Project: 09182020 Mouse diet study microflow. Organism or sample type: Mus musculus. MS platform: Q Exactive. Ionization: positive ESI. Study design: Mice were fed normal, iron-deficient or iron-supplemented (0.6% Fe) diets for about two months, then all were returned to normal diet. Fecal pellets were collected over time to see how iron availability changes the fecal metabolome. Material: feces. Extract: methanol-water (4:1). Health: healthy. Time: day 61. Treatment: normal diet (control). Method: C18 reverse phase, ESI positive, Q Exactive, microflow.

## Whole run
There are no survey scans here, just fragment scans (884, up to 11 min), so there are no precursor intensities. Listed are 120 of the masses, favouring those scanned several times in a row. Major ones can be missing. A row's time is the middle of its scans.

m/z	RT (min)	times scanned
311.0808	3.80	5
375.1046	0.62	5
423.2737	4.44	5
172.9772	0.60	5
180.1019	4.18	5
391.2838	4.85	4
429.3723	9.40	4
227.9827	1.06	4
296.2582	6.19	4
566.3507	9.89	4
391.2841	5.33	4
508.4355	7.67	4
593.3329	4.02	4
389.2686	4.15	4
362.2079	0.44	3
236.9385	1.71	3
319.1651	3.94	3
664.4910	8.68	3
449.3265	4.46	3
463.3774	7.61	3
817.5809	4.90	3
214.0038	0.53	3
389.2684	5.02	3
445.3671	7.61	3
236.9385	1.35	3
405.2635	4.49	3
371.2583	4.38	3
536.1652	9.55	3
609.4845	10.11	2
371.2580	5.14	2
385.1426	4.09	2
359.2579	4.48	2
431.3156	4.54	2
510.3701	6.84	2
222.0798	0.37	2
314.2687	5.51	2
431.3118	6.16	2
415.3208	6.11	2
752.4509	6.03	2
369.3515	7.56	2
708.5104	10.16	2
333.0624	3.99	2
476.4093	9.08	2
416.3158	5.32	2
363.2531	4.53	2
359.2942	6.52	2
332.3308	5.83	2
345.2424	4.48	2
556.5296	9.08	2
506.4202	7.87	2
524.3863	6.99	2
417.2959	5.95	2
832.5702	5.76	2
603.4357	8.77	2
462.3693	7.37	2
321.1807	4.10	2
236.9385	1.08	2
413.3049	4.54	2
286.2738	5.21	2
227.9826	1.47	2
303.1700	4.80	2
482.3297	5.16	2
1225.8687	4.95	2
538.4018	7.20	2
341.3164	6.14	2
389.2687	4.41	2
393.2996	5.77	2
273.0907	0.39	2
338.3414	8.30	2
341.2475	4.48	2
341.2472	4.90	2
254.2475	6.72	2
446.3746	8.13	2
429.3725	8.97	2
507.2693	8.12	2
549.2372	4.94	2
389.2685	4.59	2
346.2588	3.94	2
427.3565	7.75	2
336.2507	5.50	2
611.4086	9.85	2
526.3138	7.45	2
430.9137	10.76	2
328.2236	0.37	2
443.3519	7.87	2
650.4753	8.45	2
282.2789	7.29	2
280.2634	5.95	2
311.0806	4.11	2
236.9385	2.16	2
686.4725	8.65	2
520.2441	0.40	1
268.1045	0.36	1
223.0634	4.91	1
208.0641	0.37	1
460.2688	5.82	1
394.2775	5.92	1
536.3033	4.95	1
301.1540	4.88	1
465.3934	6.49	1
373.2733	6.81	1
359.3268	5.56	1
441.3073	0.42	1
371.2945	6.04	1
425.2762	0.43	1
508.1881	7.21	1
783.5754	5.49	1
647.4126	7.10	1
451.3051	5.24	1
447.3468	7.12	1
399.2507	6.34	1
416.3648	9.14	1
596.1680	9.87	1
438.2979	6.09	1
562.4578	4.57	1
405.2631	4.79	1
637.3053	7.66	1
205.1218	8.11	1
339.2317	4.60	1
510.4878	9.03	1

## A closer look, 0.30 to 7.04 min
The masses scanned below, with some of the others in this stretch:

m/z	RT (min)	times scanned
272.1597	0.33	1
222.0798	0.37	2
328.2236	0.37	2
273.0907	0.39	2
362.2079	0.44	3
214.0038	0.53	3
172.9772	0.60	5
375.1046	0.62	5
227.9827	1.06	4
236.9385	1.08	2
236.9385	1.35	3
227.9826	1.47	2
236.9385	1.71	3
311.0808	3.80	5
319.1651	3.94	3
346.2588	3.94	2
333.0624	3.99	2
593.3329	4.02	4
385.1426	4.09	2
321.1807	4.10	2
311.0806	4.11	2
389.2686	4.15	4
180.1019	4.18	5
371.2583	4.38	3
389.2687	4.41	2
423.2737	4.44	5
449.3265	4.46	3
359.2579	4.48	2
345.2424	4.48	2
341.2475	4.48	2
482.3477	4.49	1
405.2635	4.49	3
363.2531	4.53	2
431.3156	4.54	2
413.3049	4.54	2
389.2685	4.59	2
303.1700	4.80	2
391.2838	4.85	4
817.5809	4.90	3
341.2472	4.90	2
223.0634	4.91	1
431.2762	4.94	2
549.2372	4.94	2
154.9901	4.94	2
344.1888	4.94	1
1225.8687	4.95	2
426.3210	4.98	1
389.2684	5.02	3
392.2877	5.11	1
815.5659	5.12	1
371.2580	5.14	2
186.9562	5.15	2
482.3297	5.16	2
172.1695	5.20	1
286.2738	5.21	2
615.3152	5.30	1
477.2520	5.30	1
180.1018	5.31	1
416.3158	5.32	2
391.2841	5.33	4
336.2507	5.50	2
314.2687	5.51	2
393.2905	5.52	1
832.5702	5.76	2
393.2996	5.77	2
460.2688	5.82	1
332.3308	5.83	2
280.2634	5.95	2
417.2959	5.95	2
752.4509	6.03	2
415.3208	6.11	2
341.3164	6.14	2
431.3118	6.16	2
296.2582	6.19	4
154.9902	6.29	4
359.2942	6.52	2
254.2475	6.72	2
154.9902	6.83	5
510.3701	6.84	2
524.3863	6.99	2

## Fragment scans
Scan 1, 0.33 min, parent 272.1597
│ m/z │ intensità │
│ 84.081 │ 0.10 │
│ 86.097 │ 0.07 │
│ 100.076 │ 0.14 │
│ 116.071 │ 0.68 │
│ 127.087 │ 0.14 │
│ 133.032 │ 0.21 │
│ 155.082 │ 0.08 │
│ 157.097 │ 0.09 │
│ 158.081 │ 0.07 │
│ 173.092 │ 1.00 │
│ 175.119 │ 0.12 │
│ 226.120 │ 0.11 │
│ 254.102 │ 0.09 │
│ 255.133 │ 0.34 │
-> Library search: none. Tentative formulas, best first: C12H22N3O4+ 0.80. Top candidate: [M+H]+ of C12H21N3O4. If C12H22N3O4+: peaks explained: 255.133 C12H19N2O4+, 173.092 C7H13N2O3+, 158.081 C7H12NO3+, 157.097 C7H13N2O2+, 155.082 C7H11N2O2+, 127.087 C6H11N2O+, 116.071 C5H10NO2+, 100.076 C5H10NO+, 86.097 C5H12N+, 84.081 C5H10N+. Neutral losses: NH3 to 255.133.

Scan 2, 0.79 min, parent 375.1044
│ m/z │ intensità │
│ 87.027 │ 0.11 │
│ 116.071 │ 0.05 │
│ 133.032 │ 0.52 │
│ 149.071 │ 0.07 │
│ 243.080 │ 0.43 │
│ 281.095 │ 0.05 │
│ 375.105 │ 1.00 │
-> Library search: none. Tentative formulas, best first: C15H23N2O5S2+ 0.66. Top candidate: [M+H]+ of C15H22N2O5S2. If C15H23N2O5S2+: peaks explained: 281.095 C13H17N2O3S+, 243.080 C10H15N2O3S+, 149.071 C8H9N2O+, 133.032 C5H9O2S+, 116.071 C5H10NO2+, 87.027 C4H7S+.

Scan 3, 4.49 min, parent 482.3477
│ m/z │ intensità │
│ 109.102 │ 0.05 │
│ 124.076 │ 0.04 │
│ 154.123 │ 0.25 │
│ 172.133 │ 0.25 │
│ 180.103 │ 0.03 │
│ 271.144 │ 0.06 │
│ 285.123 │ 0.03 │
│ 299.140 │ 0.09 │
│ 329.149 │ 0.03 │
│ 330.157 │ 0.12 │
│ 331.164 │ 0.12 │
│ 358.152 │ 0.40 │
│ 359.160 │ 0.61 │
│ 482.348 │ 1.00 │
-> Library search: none. Formula: undetermined. Small ions: 172.133 C9H18NO2+, 154.123 C9H16NO+, 124.076 C7H10NO+, 109.102 C8H13+.

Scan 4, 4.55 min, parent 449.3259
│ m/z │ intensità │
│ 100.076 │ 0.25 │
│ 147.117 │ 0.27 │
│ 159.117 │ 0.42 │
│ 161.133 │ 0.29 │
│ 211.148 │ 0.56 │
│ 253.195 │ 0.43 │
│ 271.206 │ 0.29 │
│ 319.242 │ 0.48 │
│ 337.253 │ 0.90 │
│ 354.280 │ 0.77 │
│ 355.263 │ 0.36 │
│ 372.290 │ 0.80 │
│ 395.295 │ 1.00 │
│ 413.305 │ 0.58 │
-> The ion is C27H45O5+. Confidence 0.98. Class: Steroids and steroid derivatives. A better scan would help confirm this.
Chance of each structure:
- 0.13 CC(CCCC(C)C1C(O)CC2C3C(O)CC4CC(O)CCC4(C)C3CC(O)C21C)C(=O)O as [M+H-H2O]+
- 0.06 7beta,12alpha-Dihydroxy-3-oxo-5beta-cholestan-26-oic acid, CC(CCCC(C)C1CCC2C3C(O)CC4CC(=O)CCC4(C)C3CC(O)C12C)C(=O)O as [M+H]+
- 0.81 not listed
Annotated peaks:
- 147.117: C11H15+
- 159.117: C12H15+
- 161.133: C12H17+
- 211.148: C16H19+
- 271.206: C19H27O+
- 319.242: C24H31+
- 337.253: C24H33O+
- 355.263: C24H35O2+
- 395.295: C27H39O2+ loss of 3 H2O
- 413.305: C27H41O3+ loss of 2 H2O

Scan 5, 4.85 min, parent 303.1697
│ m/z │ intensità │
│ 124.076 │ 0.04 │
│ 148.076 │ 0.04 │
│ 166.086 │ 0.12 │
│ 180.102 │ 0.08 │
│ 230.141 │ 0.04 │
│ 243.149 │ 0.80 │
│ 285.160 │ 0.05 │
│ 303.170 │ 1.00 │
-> [M+H]+ of C17H22N2O3; a weak lead is CCC1=C(C)C(=O)NC1=Cc1[nH]c(C)c(CCC(=O)O)c1C or something close to it. Confidence 0.52. Class: Tetrapyrroles and derivatives.
Chance of each structure for C17H22N2O3 [M+H]+:
- 0.29 CCC1=C(C)C(=O)NC1=Cc1[nH]c(C)c(CCC(=O)O)c1C
- 0.05 CCC1=C(CC)C(=Cc2[nH]cc(CCC(=O)O)c2C)NC1=O
- 0.04 CCC1=C(C)C(=O)NC1=Cc1cc(C)c(CCCC(=O)O)[nH]1
- 0.62 not listed
Annotated peaks:
- 124.076: C7H10NO+
- 148.076: C9H10NO+
- 166.086: C9H12NO2+
- 180.102: C10H14NO2+
- 243.149: C15H19N2O+ loss of C2H4O2
- 285.160: C17H21N2O2+ loss of H2O
- 303.170: C17H23N2O3+ precursor

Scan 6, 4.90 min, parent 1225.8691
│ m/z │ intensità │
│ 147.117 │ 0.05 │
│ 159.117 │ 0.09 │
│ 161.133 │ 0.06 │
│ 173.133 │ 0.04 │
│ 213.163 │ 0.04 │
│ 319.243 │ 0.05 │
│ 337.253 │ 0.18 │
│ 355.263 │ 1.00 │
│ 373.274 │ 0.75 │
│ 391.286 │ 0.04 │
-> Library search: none. Formula: undetermined. Small ions: 161.133 C12H17+, 159.117 C12H15+, 147.117 C11H15+.

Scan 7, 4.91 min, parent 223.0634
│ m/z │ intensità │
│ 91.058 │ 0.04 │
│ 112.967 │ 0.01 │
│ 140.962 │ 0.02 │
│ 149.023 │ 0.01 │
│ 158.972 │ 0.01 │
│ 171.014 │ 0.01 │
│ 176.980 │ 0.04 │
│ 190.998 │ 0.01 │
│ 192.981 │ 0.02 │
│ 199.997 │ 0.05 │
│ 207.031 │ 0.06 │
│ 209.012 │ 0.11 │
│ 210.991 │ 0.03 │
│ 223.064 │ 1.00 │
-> Likely chromium adduct ion: CrC7H18NO2Na+. Confidence 0.59.

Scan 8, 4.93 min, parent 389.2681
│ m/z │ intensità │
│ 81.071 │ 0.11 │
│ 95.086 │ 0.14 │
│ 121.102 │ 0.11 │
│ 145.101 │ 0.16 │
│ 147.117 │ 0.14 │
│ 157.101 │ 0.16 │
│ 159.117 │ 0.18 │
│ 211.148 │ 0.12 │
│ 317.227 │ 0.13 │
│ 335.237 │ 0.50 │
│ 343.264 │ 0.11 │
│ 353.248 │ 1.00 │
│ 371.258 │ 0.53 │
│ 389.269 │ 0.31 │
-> Likely formula C24H40O6 ([M+H-2H2O]+, ion C24H37O4+). Confidence 0.83. Class: Steroids and steroid derivatives.
Chance of each structure:
- 0.11 3beta,7alpha,12alpha-Trihydroxychol-5-en-24-oic Acid, CC(CCC(=O)O)C1CCC2C3C(O)C=C4CC(O)CCC4(C)C3CC(O)C12C as [M+H-H2O]+
- 0.05 CC(CCC(=O)O)C1CCC2C3C(O)C(O)C4CC(O)CCC4(C)C3CC(O)C12C as [M+H-2H2O]+
- 0.04 CC(CCC(=O)O)C1CCC2C3C(=O)C(O)C4CC(O)CCC4(C)C3CCC12C as [M+H-H2O]+
- 0.80 not listed
Annotated peaks:
- 81.071: C6H9+
- 95.086: C7H11+
- 145.101: C11H13+
- 147.117: C11H15+
- 157.101: C12H13+
- 159.117: C12H15+
- 211.148: C16H19+
- 317.227: C24H29+
- 335.237: C24H31O+ loss of 3 H2O
- 343.264: C23H35O2+ loss of CH2O2
- 353.248: C24H33O2+ loss of 2 H2O
- 371.258: C24H35O3+ loss of H2O
- 389.269: C24H37O4+ precursor

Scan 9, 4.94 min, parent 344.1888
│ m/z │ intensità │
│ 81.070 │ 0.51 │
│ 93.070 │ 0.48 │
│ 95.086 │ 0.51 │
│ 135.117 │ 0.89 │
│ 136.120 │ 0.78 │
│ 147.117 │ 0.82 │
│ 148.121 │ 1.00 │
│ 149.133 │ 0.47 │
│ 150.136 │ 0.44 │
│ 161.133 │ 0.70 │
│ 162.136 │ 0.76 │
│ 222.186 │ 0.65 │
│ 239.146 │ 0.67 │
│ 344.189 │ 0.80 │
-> Likely formula C17H29NO4S ([M+H]+, ion C17H30NO4S+). A better scan would help confirm this. Confidence 0.73.
Annotated peaks:
- 81.070: C6H9+
- 93.070: C7H9+
- 95.086: C7H11+
- 135.117: C10H15+
- 147.117: C11H15+
- 149.133: C11H17+
- 161.133: C12H17+
- 222.186: C14H24NO+
- 239.146: C14H23OS+
- 344.189: C17H30NO4S+ precursor

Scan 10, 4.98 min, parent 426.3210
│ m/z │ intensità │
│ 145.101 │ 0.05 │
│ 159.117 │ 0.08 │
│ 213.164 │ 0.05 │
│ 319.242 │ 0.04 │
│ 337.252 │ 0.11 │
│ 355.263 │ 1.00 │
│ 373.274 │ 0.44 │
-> Neutral formula C24H40O5 ([M+NH4]+); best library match cholic acid, SMILES CC(CCC(=O)O)C1CCC2C3C(O)CC4CC(O)CCC4(C)C3CC(O)C12C. Compound class: Lipids and lipid-like molecules / Steroids and steroid derivatives.
Annotated peaks:
- 145.101: C11H13+
- 159.117: C12H15+
- 213.164: C16H21+
- 337.252: C24H33O+
- 355.263: C24H35O2+
- 373.274: C24H37O3+ loss of 2 H2O + NH3

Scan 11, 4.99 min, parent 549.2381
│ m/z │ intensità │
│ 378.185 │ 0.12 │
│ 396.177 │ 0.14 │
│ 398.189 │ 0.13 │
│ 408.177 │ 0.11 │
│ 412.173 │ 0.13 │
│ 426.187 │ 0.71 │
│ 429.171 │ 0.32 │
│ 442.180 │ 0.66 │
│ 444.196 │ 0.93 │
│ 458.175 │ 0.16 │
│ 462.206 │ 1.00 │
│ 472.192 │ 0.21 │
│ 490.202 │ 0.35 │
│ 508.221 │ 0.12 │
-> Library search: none. Formula: undetermined. Neutral losses: C3H9NO2 to 458.175.

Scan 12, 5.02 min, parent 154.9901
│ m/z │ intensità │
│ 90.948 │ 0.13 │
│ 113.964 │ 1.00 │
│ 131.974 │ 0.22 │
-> Likely iron adduct ion: FeC4H7N2O+. Confidence 0.86.

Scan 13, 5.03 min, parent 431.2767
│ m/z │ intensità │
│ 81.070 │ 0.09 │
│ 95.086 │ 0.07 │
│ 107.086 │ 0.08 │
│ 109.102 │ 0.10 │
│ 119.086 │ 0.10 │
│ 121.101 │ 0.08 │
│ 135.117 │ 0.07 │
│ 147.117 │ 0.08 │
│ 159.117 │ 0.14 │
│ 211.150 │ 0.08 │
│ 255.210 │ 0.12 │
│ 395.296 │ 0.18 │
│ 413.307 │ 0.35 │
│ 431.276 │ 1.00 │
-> Elutes with scan 10, and together they fit one molecule, C24H40O5, as [M+NH4]+ there and [M+Na]+ here. So this ion is probably C24H40NaO5+.
Annotated peaks:
- 81.070: C6H9+
- 95.086: C7H11+
- 107.086: C8H11+
- 109.102: C8H13+
- 119.086: C9H11+
- 135.117: C10H15+
- 147.117: C11H15+
- 159.117: C12H15+
- 431.276: C24H40NaO5+ precursor

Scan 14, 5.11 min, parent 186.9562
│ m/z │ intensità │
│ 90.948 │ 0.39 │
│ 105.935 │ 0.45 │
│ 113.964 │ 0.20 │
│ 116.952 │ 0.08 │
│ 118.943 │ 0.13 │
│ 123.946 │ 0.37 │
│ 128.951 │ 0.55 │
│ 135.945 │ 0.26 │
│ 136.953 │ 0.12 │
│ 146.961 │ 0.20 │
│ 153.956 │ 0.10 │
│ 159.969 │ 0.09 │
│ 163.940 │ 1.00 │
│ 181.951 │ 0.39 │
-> Reads as inorganic or metal-containing ion. Confidence 0.80.

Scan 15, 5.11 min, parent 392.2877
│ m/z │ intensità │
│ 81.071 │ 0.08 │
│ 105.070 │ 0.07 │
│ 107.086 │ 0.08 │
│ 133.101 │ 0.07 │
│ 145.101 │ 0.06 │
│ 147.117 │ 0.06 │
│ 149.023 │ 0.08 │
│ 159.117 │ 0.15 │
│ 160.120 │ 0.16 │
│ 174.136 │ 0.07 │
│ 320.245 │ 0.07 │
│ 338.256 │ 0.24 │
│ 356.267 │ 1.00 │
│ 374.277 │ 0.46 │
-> The ion is C24H39O4+. The selected precursor is its M+1 isotope peak.

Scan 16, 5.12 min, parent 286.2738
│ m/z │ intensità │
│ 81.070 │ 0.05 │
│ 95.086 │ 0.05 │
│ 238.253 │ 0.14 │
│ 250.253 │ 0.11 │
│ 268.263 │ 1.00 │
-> Likely formula C17H35NO2 ([M+H]+, ion C17H36NO2+). Confidence 1.00. Class: Organooxygen compounds.
Annotated peaks:
- 81.070: C6H9+
- 95.086: C7H11+
- 238.253: C16H32N+ loss of CH4O2
- 250.253: C17H32N+ loss of 2 H2O
- 268.263: C17H34NO+ loss of H2O

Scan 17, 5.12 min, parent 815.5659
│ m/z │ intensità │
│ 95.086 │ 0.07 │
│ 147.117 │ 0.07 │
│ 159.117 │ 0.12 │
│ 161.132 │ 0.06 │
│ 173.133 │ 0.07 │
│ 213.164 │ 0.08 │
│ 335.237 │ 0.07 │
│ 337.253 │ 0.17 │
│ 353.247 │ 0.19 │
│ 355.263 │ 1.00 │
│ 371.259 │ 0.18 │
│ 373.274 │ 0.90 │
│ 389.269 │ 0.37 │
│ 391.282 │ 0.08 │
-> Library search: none. Formula: undetermined. Small ions: 173.133 C13H17+, 161.132 C12H17+, 159.117 C12H15+, 147.117 C11H15+, 95.086 C7H11+.

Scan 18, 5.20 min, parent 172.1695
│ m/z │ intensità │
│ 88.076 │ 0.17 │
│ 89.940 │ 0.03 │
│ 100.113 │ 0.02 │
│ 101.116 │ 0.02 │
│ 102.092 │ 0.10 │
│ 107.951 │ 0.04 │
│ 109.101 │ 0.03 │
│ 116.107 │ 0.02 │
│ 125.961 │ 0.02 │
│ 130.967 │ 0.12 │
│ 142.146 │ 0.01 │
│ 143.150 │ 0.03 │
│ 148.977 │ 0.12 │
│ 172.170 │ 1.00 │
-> Likely formula C10H21NO ([M+H]+, ion C10H22NO+).

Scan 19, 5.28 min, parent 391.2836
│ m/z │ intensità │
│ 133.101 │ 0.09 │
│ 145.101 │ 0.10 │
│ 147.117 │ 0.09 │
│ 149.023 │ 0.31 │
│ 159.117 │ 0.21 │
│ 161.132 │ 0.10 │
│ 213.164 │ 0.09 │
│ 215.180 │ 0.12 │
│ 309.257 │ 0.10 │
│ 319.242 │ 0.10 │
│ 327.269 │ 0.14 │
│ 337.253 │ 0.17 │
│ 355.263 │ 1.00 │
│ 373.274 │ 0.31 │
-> [M+H]+ of C24H38O4; probably 12-Ketolithocholic acid, CC(CCC(=O)O)C1CCC2C3CCC4CC(O)CCC4(C)C3CC(=O)C12C or a near isomer. Confidence 0.74. Class: Steroids and steroid derivatives.
Chance of each structure for C24H38O4 [M+H]+:
- 0.28 12-Ketolithocholic acid, CC(CCC(=O)O)C1CCC2C3CCC4CC(O)CCC4(C)C3CC(=O)C12C
- 0.12 3beta-Hydroxy-11-oxo-5beta-cholan-24-oic Acid, CC(CCC(=O)O)C1CCC2C3CCC4CC(O)CCC4(C)C3C(=O)CC12C
- 0.06 3alpha,7beta-Dihydroxy-5beta-chol-22-en-24-oic Acid, CC(C=CC(=O)O)C1CCC2C3C(O)CC4CC(O)CCC4(C)C3CCC12C
- 0.05 7beta-Hydroxy-12-oxo-5beta-cholan-24-oic Acid, CC(CCC(=O)O)C1CCC2C3C(O)CC4CCCCC4(C)C3CC(=O)C12C
- 0.49 not listed
Annotated peaks:
- 133.101: C10H13+
- 145.101: C11H13+
- 147.117: C11H15+
- 149.023: C8H5O3+
- 159.117: C12H15+
- 161.132: C12H17+
- 213.164: C16H21+
- 215.180: C16H23+
- 309.257: C23H33+
- 319.242: C24H31+
- 327.269: C23H35O+ loss of CH2O2 + H2O
- 337.253: C24H33O+ loss of 3 H2O
- 355.263: C24H35O2+ loss of 2 H2O
- 373.274: C24H37O3+ loss of H2O

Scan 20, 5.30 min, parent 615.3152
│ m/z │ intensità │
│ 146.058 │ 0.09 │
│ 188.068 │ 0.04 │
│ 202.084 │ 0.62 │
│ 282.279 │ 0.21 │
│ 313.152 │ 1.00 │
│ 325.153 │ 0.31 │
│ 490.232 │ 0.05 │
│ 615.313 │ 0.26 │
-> Likely Urobilinogen, CCC1=C(C)C(Cc2[nH]c(Cc3[nH]c(CC4NC(=O)C(C)=C4CC)c(C)c3CCC(=O)O)c(CCC(=O)O)c2C)NC1=O (C33H44N4O6, [M+Na]+). Confidence 0.73. Class: Tetrapyrroles and derivatives.
Chance of each structure for C33H44N4O6 [M+Na]+:
- 0.73 Urobilinogen, CCC1=C(C)C(Cc2[nH]c(Cc3[nH]c(CC4NC(=O)C(C)=C4CC)c(C)c3CCC(=O)O)c(CCC(=O)O)c2C)NC1=O
- 0.08 CCC1=C(C)C(Cc2[nH]c(Cc3[nH]c(CC4NC(=O)C(CC)=C4C)c(C)c3CCC(=O)O)c(CCC(=O)O)c2C)NC1=O
- 0.19 not listed
Annotated peaks:
- 146.058: C7H9NNaO+
- 202.084: C10H13NNaO2+
- 282.279: C18H36NO+
- 325.153: C17H22N2NaO3+
- 490.232: C26H33N3NaO5+
- 615.313: C33H44N4NaO6+ precursor

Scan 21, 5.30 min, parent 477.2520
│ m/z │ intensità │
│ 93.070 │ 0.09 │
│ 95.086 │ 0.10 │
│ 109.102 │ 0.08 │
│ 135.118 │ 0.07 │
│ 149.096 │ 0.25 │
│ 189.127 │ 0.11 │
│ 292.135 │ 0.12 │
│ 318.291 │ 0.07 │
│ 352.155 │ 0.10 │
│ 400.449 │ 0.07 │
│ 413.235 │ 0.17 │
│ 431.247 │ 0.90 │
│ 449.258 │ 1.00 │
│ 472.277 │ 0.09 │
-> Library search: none. Tentative formulas, best first: C23H41O8S+ 0.16. Neutral losses: CO to 449.258, CH2O2 to 431.247, CH2O2 + H2O to 413.235. Small ions: 149.096 C10H13O+, 109.102 C8H13+, 95.086 C7H11+, 93.070 C7H9+.

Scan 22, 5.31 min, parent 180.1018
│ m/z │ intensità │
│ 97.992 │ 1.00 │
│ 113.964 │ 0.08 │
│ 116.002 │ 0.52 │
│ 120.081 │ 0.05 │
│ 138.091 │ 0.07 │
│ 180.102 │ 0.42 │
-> Best ion formula, uncertain: C10H14NO2+. Some main peaks are unassigned, so the spectrum may be mixed.

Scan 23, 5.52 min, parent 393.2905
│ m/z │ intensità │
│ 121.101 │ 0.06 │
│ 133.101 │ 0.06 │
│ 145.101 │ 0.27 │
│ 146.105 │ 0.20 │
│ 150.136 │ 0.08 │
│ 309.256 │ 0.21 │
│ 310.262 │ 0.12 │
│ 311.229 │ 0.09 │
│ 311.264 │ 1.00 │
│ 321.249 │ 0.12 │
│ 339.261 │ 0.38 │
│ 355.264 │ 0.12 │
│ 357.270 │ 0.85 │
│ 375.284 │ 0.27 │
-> Best ion formula, uncertain: C24H39O4+. The selected precursor is its M+2 isotope peak.

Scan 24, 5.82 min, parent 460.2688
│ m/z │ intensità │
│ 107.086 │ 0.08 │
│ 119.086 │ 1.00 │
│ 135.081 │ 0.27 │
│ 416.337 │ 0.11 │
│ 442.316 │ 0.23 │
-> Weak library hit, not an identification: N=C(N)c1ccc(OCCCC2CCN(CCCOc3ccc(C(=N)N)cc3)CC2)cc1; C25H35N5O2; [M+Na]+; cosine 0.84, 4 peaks. Tentative formulas, best first: C26H38NO6+ 0.81. If C26H38NO6+: fragment formulas: 135.081 C9H11O+, 119.086 C9H11+, 107.086 C8H11+.

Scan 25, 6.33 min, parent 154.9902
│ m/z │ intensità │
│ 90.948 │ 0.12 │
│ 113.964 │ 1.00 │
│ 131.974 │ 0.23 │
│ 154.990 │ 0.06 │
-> Reads as inorganic or metal-containing ion. Confidence 0.80.

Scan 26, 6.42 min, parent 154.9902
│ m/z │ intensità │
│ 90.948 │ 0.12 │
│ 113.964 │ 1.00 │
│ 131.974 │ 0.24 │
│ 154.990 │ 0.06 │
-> Reads as inorganic or metal-containing ion. Confidence 0.80.

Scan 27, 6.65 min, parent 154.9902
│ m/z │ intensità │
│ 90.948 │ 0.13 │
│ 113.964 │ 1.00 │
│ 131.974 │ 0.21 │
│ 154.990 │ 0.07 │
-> Reads as inorganic or metal-containing ion. Confidence 0.65.

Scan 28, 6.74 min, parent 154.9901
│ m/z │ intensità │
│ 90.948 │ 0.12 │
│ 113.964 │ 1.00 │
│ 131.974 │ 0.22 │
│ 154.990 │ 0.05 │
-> Reads as inorganic or metal-containing ion. Confidence 0.80.

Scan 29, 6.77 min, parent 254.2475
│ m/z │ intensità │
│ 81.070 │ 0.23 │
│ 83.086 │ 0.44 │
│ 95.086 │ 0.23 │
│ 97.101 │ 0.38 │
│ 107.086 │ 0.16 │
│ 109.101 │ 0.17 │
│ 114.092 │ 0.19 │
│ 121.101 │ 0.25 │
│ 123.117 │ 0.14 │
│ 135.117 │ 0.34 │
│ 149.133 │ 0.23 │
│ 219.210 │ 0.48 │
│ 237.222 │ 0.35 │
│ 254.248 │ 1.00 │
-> Likely formula C16H31NO ([M+H]+, ion C16H32NO+). Confidence 0.73. Class: Fatty Acyls.
Annotated peaks:
- 81.070: C6H9+
- 83.086: C6H11+
- 95.086: C7H11+
- 97.101: C7H13+
- 107.086: C8H11+
- 109.101: C8H13+
- 114.092: C6H12NO+
- 123.117: C9H15+
- 135.117: C10H15+
- 219.210: C16H27+ loss of H2O + NH3
- 237.222: C16H29O+ loss of NH3
- 254.248: C16H32NO+ precursor

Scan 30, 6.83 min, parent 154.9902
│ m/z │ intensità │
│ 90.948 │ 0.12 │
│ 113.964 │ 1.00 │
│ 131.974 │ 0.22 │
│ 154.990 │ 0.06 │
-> Reads as inorganic or metal-containing ion. Confidence 0.80.

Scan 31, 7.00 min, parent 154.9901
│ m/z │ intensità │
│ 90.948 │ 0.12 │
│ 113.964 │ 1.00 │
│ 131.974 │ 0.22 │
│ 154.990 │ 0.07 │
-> Reads as inorganic or metal-containing ion. Confidence 0.65.

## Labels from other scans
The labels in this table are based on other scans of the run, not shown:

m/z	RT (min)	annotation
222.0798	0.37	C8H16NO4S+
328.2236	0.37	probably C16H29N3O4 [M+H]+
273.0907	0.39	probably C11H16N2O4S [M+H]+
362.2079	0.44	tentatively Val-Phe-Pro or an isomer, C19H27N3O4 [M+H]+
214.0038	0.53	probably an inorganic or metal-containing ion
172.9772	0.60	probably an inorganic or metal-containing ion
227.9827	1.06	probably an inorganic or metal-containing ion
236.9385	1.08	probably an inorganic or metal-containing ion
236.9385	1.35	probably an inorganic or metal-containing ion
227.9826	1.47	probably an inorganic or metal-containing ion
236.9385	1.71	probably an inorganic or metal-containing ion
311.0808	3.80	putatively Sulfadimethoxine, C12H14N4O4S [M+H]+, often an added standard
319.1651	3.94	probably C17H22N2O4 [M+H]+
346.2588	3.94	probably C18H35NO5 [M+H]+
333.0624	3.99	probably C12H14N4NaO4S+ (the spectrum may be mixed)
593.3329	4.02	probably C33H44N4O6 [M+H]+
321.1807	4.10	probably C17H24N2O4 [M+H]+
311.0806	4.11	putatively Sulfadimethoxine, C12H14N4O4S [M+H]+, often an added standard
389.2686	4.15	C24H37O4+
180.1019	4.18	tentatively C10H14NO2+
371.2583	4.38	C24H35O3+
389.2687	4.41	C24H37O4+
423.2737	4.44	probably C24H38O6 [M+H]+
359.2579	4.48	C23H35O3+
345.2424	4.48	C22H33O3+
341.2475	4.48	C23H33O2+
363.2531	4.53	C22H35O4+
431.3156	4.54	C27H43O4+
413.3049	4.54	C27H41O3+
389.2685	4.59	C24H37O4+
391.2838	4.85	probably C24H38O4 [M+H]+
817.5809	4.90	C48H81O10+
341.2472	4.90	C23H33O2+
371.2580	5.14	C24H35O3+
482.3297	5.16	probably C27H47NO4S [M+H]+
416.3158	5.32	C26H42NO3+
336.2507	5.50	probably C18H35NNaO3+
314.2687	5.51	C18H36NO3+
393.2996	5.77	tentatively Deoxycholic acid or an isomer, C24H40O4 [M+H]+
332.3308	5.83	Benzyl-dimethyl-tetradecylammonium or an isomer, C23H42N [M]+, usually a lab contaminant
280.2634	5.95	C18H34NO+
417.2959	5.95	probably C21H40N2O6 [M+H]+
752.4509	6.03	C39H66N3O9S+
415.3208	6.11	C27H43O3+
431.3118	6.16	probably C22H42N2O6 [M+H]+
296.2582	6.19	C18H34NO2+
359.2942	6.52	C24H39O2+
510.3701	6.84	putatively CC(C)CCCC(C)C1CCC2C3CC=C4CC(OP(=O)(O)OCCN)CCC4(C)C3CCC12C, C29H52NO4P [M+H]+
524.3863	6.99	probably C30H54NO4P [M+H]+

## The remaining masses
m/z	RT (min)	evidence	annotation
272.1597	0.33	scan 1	unknown
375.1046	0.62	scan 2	unknown
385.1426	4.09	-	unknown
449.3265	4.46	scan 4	probably C27H45O5+
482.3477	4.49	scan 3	unknown
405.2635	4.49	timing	probably [M+H-H2O]+ of the molecule that gives 423.2737 (C24H38O6)
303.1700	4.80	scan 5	tentatively CCC1=C(C)C(=O)NC1=Cc1[nH]c(C)c(CCC(=O)O)c1C or an isomer, C17H22N2O3 [M+H]+
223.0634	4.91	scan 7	probably a chromium adduct ion
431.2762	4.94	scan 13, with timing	probably [M+Na]+ of the molecule that gives 426.3210 (putatively cholic acid)
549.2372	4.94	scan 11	unknown
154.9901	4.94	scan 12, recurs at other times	probably an iron adduct ion (perhaps background, or a peak's tail)
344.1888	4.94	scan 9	probably C17H29NO4S [M+H]+
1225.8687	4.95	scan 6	unknown
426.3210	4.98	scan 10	putatively cholic acid, C24H40O5 [M+NH4]+
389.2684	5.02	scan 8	probably C24H40O6 [M+H-2H2O]+
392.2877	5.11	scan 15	perhaps an isotope peak of C24H39O4+
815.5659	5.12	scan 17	unknown
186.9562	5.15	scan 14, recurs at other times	probably an inorganic or metal-containing ion (perhaps background, or a peak's tail)
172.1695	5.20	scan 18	probably C10H21NO [M+H]+
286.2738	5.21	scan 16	probably C17H35NO2 [M+H]+
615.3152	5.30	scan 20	likely Urobilinogen, C33H44N4O6 [M+Na]+
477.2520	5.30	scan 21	unknown
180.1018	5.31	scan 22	tentatively C10H14NO2+ (the spectrum may be mixed)
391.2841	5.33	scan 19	likely 12-Ketolithocholic acid or an isomer, C24H38O4 [M+H]+
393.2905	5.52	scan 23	perhaps an isotope peak of C24H39O4+
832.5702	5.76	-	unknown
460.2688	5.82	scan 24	unknown
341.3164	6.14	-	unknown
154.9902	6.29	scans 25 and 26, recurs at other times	probably an inorganic or metal-containing ion (perhaps background, or a peak's tail)
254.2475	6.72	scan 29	probably C16H31NO [M+H]+
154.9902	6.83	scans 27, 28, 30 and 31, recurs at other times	probably an inorganic or metal-containing ion (perhaps background, or a peak's tail)

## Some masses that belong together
- At 4.44 min, 2 masses probably come from one molecule, C24H38O6: 423.2737 [M+H]+ and 405.2635 [M+H-H2O]+.
- At 4.98 min, 2 masses probably come from one molecule, putatively cholic acid (C24H40O5): 426.3210 [M+NH4]+ and 431.2762 [M+Na]+.